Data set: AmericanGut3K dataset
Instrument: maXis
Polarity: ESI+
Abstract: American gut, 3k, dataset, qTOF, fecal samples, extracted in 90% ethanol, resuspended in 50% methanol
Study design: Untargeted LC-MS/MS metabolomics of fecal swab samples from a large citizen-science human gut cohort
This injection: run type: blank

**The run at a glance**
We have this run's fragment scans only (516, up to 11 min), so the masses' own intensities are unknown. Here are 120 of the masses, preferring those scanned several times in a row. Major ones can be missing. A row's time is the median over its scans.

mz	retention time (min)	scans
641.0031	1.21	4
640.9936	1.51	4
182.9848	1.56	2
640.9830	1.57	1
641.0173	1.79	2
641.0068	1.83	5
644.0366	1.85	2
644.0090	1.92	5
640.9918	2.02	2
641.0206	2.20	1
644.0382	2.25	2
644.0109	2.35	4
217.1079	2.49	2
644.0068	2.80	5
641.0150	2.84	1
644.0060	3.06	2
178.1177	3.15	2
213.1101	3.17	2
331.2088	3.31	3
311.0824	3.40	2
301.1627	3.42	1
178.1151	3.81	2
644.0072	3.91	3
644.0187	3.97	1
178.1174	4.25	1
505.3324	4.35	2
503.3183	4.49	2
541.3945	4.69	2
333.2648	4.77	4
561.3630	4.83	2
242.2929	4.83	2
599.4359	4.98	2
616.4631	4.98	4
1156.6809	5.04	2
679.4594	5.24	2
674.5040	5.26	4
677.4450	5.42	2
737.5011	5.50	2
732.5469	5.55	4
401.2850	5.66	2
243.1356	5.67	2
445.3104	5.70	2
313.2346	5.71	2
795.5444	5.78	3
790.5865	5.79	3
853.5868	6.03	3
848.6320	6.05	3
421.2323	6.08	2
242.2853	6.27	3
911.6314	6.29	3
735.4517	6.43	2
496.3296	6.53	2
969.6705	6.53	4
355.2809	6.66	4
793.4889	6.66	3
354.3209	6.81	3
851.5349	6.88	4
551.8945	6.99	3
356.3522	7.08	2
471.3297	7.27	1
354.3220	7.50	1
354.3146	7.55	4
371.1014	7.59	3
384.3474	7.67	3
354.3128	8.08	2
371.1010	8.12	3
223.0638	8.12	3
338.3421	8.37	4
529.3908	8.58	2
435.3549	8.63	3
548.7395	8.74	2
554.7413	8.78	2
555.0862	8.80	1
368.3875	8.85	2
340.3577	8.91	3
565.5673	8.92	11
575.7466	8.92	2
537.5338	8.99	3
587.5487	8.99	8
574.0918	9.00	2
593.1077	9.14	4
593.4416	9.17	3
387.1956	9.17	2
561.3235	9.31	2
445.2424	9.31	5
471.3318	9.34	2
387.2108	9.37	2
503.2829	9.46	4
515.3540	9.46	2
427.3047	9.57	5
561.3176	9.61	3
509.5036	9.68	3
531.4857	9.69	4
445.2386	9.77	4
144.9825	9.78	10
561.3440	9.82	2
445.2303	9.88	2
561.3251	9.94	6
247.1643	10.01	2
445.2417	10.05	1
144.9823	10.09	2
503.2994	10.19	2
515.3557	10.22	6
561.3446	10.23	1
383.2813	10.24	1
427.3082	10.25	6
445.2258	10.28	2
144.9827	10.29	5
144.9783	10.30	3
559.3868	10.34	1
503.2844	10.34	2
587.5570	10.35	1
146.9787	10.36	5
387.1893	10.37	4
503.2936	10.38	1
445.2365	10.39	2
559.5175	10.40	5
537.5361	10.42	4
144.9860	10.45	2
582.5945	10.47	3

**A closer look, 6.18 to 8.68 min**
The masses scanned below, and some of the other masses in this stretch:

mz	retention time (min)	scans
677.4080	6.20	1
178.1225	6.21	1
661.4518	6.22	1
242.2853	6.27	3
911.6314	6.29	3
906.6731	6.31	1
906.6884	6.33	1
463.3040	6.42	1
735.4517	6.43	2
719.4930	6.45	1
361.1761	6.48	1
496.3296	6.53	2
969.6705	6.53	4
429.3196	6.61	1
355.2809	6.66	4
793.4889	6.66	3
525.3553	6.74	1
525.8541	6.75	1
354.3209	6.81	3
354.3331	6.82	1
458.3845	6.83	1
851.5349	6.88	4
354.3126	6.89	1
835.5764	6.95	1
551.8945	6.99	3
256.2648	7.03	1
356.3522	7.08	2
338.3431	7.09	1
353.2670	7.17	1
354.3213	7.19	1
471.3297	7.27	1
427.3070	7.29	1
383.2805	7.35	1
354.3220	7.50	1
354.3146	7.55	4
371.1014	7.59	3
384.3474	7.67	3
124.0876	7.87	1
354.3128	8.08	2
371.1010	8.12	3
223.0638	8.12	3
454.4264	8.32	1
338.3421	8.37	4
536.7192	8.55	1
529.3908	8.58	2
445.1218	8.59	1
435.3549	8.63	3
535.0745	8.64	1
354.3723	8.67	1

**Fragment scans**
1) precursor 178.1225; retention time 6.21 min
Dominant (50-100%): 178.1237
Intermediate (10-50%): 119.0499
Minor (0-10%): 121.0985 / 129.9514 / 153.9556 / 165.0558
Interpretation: The ion is C11H16NO+. A better scan would help confirm this.

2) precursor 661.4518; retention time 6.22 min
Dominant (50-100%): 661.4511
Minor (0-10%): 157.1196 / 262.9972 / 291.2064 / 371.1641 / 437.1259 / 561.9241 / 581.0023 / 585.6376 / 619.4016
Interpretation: Ion formula probably C35H65O11+. A better scan would help confirm this.

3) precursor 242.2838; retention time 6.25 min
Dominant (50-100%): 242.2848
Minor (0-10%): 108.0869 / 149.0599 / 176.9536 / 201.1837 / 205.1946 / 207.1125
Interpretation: Ion formula probably C16H36N+.

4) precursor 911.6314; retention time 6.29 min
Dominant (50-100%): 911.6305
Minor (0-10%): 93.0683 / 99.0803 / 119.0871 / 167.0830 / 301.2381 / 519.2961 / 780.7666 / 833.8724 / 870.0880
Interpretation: Ion formula probably C45H92NaO16+. Another ion of the same compound would help confirm this.

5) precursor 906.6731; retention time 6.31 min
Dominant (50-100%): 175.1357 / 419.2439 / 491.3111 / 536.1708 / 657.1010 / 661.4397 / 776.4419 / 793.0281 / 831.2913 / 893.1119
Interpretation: Ion formula probably C45H96NO16+. A better scan would help confirm this.

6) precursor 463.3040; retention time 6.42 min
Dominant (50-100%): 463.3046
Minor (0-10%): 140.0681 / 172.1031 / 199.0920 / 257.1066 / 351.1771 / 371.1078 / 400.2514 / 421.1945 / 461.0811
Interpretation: Ion formula probably C25H44NaO6+. Another ion of the same compound would help confirm this.

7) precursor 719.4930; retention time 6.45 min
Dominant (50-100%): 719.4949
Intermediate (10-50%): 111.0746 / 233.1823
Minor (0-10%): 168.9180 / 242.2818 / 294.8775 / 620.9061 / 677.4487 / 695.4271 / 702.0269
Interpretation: Ion formula probably C36H72NaO12+. Another ion of the same compound would help confirm this.

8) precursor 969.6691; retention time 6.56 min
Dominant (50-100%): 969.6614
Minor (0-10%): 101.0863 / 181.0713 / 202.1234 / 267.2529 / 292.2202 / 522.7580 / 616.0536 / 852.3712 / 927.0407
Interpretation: Ion formula probably C48H98NaO17+. Another ion of the same compound would help confirm this.

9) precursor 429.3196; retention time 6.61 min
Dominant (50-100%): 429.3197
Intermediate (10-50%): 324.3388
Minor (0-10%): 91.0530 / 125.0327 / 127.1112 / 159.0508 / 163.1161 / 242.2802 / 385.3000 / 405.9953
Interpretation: Ion formula probably C24H45O6+. A better scan would help confirm this.

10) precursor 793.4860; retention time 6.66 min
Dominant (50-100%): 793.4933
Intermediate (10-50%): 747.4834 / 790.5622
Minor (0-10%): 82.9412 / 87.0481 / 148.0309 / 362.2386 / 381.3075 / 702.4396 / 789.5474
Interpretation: Ion formula probably C38H74NaO15+. Another ion of the same compound would help confirm this.

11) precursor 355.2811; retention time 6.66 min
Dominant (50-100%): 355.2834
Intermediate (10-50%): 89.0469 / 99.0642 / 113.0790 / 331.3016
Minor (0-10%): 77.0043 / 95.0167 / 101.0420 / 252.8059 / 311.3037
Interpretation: Ion formula probably C19H40NaO4+. Another ion of the same compound would help confirm this.

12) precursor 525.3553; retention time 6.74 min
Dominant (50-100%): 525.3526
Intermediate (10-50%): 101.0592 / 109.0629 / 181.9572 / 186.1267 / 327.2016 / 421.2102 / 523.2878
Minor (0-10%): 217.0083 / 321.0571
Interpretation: Ion formula probably C33H49O5+. A better scan would help confirm this.

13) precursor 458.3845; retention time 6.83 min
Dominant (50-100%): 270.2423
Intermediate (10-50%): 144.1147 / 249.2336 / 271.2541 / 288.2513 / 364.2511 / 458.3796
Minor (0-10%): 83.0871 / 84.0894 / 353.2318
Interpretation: Ion formula probably C26H52NO5+.
Peak assignments:
270.2423: C16H32NO2+
288.2513: C16H34NO3+
458.3796: C26H52NO5+ precursor

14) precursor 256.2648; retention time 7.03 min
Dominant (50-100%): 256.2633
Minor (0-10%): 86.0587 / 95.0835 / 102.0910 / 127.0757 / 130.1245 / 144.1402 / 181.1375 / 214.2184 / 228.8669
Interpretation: Ion formula probably C16H34NO+. A better scan would help confirm this.

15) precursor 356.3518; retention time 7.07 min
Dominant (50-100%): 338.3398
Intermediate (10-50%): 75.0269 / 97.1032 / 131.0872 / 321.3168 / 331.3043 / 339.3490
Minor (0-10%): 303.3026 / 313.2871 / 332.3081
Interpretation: Likely formula C22H45NO2 ([M+H]+, ion C22H46NO2+).
Peak assignments:
303.3026: C22H39+
338.3398: C22H44NO+

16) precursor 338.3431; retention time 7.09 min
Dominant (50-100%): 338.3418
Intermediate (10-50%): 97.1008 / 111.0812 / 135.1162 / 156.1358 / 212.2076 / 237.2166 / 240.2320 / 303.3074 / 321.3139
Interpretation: The ion is C22H44NO+. A better scan would help confirm this.

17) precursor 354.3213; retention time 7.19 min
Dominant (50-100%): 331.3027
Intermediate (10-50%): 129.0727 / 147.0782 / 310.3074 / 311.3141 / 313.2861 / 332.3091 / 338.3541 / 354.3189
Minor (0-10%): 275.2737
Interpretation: Mass differences fit HNCO to 311.3141. Formula: undetermined. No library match.

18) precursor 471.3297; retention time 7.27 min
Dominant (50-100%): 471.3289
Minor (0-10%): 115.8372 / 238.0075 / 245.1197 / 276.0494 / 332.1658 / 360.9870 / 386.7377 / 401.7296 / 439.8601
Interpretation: Ion formula probably C24H48NaO7+. Another ion of the same compound would help confirm this.

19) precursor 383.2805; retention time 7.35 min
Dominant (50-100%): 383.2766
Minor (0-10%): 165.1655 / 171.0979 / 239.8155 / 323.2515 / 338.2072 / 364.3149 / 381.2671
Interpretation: Ion formula probably C22H39O5+. A better scan would help confirm this.

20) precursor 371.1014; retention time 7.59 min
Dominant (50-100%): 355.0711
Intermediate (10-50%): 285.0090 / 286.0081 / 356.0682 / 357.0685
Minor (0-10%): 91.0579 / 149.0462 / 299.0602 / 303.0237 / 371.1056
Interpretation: Likely siloxane background ion.

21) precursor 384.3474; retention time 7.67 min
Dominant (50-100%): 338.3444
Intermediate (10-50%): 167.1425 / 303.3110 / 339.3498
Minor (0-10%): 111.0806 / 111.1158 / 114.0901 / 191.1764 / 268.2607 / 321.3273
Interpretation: The ion is C23H46NO3+. A better scan would help confirm this.

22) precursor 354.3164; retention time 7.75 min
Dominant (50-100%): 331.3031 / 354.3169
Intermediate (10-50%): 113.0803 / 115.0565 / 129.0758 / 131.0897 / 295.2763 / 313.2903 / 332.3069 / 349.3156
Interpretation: Formula: undetermined. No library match.

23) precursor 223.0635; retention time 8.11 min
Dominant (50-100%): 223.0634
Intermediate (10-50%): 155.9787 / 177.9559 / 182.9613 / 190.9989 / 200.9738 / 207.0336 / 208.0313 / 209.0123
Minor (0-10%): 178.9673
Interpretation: Ion formula probably C9H19S3+. A better scan would help confirm this. Much of the strong signal is not assigned to this ion.

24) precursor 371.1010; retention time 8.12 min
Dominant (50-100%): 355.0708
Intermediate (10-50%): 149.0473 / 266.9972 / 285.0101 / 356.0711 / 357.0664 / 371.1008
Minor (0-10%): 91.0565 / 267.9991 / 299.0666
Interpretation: Likely siloxane background ion.

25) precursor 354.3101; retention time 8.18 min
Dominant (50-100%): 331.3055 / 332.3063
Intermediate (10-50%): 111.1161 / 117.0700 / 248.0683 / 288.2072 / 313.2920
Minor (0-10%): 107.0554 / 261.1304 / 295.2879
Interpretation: Fragments with one fitting formula: 117.0700 C9H9+, 111.1161 C8H15+. Formula: undetermined. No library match.

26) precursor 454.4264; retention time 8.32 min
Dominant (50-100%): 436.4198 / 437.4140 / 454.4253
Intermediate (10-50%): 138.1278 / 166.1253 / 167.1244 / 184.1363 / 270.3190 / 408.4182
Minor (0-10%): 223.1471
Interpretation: Ion formula probably C28H56NO3+. A better scan would help confirm this.

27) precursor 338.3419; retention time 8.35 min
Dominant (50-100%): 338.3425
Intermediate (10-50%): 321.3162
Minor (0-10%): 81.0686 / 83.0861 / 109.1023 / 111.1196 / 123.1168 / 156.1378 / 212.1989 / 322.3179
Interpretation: A weak lead: FA 22:1 amide, C22H43NO, [M+H]+.

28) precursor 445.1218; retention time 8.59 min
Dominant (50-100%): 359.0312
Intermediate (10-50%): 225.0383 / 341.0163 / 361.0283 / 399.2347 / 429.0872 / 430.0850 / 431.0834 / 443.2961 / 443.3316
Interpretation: Ion formula probably C20H26KN2O5S+. A better scan would help confirm this. Much of the strong signal is not assigned to this ion.

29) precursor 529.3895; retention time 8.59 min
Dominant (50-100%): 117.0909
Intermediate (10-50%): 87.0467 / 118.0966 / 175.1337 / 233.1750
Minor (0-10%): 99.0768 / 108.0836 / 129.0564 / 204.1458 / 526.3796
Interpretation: Ion formula probably C33H53O5+. A better scan would help confirm this.
Peak assignments:
117.0909: C6H13O2+
233.1750: C12H25O4+

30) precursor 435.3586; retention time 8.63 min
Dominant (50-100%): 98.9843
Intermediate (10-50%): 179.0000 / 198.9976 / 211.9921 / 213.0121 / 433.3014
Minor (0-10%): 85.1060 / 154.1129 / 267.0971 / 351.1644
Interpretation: [M+H]+ of C24H51O4P; a weak lead is Tris(2-ethylhexyl)phosphate, CCCCC(CC)COP(=O)(OCC(CC)CCCC)OCC(CC)CCCC or something close to it. Class: Organic phosphoric acids and derivatives.
Chance of each structure for C24H51O4P [M+H]+:
Tris(2-ethylhexyl)phosphate, CCCCC(CC)COP(=O)(OCC(CC)CCCC)OCC(CC)CCCC, p=0.43
didodecyl hydrogen phosphate, CCCCCCCCCCCCOP(=O)(O)OCCCCCCCCCCCC, p=0.07
trioctyl phosphate, CCCCCCCCOP(=O)(OCCCCCCCC)OCCCCCCCC, p=0.04
something else, p=0.46
Peak assignments:
98.9843: H4O4P+

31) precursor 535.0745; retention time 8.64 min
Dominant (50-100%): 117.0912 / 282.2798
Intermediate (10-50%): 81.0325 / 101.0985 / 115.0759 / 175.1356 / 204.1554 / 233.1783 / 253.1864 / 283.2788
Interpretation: Fragments with one fitting formula: 117.0912 C6H13O2+, 115.0759 C6H11O2+. Formula: undetermined. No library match.

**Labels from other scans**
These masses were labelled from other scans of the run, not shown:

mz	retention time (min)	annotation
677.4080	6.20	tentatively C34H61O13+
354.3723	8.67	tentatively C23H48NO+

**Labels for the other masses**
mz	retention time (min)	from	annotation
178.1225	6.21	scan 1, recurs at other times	probably C11H16NO+ (perhaps background, or a peak's tail)
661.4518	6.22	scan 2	tentatively C35H65O11+
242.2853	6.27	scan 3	tentatively C16H36N+
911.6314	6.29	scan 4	tentatively C45H92NaO16+
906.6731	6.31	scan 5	tentatively C45H96NO16+
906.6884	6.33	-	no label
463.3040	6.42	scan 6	tentatively C25H44NaO6+
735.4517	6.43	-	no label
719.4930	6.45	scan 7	tentatively C36H72NaO12+
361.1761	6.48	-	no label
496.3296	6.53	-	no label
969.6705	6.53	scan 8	tentatively C48H98NaO17+
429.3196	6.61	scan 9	tentatively C24H45O6+
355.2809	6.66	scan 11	tentatively C19H40NaO4+
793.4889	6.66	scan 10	tentatively C38H74NaO15+
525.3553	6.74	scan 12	tentatively C33H49O5+
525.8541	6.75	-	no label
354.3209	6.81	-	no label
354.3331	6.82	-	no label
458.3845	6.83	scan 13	tentatively C26H52NO5+
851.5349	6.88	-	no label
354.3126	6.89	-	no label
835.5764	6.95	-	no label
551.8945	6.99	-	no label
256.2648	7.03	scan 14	tentatively C16H34NO+
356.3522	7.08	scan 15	probably C22H45NO2 [M+H]+
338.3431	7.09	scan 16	probably C22H44NO+
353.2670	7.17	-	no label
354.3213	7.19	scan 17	no label
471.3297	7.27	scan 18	tentatively C24H48NaO7+
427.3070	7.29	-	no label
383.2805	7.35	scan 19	tentatively C22H39O5+
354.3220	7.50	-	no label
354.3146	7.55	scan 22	no label
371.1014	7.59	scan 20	probably a siloxane background ion
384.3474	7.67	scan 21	probably C23H46NO3+
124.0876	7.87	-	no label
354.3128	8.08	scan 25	no label
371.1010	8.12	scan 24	probably a siloxane background ion
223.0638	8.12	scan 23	tentatively C9H19S3+ (the spectrum may be mixed)
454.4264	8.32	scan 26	tentatively C28H56NO3+
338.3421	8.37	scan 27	tentatively FA 22:1 amide, C22H43NO [M+H]+, usually a lab contaminant
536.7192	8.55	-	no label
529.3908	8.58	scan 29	tentatively C33H53O5+
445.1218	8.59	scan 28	tentatively C20H26KN2O5S+ (the spectrum may be mixed)
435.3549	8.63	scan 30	tentatively Tris(2-ethylhexyl)phosphate or an isomer, C24H51O4P [M+H]+, usually a lab contaminant
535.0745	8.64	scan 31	no label